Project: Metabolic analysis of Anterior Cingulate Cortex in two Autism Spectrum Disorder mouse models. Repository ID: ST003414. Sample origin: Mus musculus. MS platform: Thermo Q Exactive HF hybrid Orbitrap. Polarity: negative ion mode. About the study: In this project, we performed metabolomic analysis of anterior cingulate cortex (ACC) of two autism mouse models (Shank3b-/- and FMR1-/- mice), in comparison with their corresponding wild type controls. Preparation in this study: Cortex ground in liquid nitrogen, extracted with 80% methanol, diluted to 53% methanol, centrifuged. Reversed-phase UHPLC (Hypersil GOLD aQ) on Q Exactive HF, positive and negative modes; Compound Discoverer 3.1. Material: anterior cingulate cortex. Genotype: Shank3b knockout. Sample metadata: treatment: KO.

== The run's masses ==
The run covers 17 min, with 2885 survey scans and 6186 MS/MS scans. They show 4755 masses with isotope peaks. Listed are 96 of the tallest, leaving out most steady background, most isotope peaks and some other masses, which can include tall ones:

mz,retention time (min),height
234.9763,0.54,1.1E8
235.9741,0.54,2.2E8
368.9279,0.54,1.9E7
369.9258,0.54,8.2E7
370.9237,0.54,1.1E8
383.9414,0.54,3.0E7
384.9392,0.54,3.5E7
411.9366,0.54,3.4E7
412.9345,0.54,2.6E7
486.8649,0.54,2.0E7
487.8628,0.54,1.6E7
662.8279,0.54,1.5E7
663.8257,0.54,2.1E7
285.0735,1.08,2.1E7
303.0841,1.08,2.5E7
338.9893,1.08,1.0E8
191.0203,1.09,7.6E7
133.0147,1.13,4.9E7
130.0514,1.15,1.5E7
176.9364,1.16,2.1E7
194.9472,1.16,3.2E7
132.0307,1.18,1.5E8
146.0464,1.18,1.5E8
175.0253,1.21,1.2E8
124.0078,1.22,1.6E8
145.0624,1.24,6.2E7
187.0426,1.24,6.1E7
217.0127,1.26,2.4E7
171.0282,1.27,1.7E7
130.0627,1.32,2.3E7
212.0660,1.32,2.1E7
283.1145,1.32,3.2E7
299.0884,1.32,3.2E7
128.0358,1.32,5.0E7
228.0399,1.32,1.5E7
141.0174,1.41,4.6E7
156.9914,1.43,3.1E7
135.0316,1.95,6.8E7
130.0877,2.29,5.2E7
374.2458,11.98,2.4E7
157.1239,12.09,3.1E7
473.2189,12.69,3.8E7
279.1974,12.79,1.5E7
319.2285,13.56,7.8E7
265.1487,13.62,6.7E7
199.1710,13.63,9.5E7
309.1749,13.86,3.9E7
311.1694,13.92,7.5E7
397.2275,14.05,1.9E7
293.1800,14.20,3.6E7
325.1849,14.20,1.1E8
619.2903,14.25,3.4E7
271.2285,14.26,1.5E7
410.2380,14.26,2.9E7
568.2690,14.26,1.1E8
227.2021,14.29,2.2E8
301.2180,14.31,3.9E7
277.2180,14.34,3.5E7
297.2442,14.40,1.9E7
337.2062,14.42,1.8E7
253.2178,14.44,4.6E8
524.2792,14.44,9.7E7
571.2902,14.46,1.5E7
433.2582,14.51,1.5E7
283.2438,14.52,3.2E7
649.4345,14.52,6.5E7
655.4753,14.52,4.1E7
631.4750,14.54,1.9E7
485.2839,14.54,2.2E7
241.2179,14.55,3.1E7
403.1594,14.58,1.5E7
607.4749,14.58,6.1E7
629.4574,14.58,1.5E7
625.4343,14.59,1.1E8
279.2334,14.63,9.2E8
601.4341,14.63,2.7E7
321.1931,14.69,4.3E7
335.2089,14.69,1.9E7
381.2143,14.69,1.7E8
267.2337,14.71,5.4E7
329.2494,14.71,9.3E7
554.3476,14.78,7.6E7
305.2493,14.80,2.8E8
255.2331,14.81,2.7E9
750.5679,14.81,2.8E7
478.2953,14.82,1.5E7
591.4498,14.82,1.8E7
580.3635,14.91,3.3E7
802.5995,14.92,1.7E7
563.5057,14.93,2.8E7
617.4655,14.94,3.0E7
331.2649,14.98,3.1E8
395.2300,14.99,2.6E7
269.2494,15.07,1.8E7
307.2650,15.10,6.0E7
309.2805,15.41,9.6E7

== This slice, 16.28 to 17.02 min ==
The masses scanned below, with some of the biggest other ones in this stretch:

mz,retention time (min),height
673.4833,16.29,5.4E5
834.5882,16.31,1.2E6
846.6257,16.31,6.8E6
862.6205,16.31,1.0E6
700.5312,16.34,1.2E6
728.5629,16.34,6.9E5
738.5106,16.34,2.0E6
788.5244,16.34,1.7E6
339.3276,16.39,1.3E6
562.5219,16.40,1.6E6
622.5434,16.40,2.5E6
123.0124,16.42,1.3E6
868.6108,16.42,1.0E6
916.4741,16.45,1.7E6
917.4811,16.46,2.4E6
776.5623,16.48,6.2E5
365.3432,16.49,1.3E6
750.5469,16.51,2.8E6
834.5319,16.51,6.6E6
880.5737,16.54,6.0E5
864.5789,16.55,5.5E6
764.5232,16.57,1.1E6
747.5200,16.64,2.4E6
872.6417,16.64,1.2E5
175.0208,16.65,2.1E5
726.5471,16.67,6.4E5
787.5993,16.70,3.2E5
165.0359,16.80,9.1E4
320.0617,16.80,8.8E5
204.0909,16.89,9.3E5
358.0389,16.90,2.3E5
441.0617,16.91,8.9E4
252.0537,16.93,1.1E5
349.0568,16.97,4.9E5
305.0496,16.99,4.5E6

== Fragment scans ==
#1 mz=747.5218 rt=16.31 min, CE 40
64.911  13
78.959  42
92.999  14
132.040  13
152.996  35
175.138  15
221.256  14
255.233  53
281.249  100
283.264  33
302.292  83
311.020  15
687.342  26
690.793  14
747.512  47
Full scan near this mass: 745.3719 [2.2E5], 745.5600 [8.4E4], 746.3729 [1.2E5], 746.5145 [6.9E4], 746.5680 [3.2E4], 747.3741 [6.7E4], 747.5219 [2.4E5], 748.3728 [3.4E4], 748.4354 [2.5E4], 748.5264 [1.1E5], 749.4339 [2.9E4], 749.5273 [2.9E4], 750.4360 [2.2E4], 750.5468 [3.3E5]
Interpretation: [M-H]- of PG 16:0_18:1, C40H77O10P (rule-based lipid annotation). Double-bond positions are not determined.
Annotated peaks:
78.959 = O3P-
152.996 = C3H6O5P-
255.233 = C16H31O2-
281.249 = C18H33O2-
747.512 = C40H76O10P- (precursor)

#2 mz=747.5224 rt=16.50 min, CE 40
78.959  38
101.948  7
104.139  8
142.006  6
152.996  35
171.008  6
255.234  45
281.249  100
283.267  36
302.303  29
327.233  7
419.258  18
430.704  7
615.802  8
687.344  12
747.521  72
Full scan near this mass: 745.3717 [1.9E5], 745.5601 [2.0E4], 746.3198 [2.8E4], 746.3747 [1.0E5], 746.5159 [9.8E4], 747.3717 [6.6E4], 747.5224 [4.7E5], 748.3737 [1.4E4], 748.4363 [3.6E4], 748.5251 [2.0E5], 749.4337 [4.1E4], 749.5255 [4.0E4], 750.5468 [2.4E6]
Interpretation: [M-H]- of PG 16:0_18:1, C40H77O10P (rule-based lipid annotation).
Annotated peaks:
78.959 = O3P-
152.996 = C3H6O5P-
171.008 = C3H8O6P-
255.234 = C16H31O2-
281.249 = C18H33O2-
419.258 = C21H40O6P-
747.521 = C40H76O10P- (precursor)

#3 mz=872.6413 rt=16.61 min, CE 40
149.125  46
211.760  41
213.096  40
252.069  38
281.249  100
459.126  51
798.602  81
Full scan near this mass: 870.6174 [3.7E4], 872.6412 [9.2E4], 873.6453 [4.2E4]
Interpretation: Composition C48H91NO10P-; not identified further.

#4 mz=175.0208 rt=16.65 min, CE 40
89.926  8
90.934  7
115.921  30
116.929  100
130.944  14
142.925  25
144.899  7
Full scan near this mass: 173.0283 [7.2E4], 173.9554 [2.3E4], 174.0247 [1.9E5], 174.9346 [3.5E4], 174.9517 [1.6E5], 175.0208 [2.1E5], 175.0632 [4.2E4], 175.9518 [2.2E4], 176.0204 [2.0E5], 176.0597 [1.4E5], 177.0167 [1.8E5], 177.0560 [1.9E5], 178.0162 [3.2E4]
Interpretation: Likely inorganic or metal-containing ion. Confidence 0.80. The spectrum may be mixed.

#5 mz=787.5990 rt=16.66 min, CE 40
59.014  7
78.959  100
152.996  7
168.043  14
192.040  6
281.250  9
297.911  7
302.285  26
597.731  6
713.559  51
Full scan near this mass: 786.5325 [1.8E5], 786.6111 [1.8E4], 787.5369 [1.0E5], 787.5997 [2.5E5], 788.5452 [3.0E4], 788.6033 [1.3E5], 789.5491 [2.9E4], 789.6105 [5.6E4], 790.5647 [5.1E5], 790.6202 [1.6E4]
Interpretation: Lipid SM 36:2;O2 (C41H81N2O6P, [M+CH3COO]-); chains and positions are not fixed. Confidence 0.96.
Annotated peaks:
59.014 = C2H3O2-
78.959 = O3P-
152.996 = C3H6O5P-
168.043 = C4H11NO4P-
281.250 = C18H33O2-

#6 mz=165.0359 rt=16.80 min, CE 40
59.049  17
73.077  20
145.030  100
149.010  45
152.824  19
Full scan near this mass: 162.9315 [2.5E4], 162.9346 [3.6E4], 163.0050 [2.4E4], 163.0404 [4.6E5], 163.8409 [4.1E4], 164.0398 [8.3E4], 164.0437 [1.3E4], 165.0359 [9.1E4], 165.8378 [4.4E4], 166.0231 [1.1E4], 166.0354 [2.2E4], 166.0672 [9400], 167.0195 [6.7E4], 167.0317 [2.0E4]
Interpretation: Mass differences fit HF to 145.030. Formula: undetermined. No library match.

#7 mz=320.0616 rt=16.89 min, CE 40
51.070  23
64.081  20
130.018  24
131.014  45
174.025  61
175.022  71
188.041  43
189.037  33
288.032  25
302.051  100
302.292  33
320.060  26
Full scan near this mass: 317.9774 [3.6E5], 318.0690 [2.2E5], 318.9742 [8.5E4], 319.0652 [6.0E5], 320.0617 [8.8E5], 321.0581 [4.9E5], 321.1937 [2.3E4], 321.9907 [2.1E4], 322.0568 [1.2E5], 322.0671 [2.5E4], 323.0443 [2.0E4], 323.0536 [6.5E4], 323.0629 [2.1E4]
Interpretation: Mass differences fit H2O to 302.051. Tentative formulas, best first: C15H12ClFN3O2-, score 0.26. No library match.

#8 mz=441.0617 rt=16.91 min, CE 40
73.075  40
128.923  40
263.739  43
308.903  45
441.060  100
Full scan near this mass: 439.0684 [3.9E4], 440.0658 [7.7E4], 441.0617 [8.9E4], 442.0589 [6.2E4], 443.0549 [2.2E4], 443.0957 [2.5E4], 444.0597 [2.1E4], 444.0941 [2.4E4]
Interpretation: Likely inorganic or metal-containing ion. Confidence 0.65.

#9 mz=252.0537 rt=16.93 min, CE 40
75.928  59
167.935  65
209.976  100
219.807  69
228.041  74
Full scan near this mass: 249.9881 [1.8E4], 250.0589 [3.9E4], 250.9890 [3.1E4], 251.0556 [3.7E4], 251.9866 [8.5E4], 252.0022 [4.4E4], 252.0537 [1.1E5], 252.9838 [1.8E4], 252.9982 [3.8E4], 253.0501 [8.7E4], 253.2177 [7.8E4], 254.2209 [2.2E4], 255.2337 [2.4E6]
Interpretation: Likely inorganic or metal-containing ion. Confidence 0.65. The spectrum may be mixed.

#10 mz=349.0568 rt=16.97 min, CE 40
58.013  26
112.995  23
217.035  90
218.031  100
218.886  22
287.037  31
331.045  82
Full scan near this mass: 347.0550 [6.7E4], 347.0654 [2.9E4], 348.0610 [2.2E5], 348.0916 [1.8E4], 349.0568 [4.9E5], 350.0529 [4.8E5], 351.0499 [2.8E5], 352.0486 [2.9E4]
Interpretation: Mass differences fit H2O to 331.045. Tentative formulas, best first: C16H18BrN2O2-, score 0.47; C10H14N4O8P-, score 0.18. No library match.

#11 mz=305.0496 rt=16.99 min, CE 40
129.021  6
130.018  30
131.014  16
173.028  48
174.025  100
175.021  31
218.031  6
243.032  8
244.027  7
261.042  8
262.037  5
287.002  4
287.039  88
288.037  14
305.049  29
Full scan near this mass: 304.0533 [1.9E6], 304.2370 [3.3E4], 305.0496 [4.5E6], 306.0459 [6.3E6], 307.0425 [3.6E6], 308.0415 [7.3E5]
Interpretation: Mass differences fit H2O to 287.039. Tentative formulas, best first: C14H11FN2O3P-, score 0.42. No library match.

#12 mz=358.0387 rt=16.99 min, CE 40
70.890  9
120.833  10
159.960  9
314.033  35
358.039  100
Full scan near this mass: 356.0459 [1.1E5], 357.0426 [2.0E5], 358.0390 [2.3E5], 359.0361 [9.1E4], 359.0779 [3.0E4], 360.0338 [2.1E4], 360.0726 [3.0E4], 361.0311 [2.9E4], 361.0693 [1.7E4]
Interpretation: Likely inorganic or metal-containing ion. Confidence 0.65.

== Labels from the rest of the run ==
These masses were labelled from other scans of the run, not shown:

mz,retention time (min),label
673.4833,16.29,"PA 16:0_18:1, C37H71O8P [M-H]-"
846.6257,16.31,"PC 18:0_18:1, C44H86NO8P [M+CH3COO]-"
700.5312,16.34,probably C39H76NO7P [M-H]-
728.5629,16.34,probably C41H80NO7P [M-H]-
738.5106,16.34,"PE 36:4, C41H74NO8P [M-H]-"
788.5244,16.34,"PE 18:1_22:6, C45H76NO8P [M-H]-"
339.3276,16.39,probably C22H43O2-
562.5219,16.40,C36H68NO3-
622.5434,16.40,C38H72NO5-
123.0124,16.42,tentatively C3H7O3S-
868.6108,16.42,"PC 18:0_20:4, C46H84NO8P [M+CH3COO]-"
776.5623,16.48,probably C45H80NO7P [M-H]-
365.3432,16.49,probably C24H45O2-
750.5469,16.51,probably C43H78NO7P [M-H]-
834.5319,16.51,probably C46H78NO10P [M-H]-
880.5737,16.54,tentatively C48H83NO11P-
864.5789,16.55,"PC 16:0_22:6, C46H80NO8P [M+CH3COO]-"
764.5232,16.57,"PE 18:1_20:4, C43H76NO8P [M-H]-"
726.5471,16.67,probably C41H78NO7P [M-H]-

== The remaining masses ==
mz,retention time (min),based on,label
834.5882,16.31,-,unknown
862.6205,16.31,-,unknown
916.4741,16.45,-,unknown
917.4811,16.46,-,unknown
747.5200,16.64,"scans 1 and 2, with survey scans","probably an isotope peak of 746.5157, and not the ion that its scan alone suggests"
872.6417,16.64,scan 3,probably C48H91NO10P-
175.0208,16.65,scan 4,probably an inorganic or metal-containing ion
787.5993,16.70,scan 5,"SM 36:2;O2, C41H81N2O6P [M+CH3COO]-"
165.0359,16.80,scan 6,unknown
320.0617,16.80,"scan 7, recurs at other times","unknown (perhaps background, or a peak's tail)"
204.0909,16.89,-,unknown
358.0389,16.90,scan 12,probably an inorganic or metal-containing ion
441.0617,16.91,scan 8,probably an inorganic or metal-containing ion
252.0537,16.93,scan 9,probably an inorganic or metal-containing ion
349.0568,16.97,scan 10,unknown
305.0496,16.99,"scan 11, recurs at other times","unknown (perhaps background, or a peak's tail)"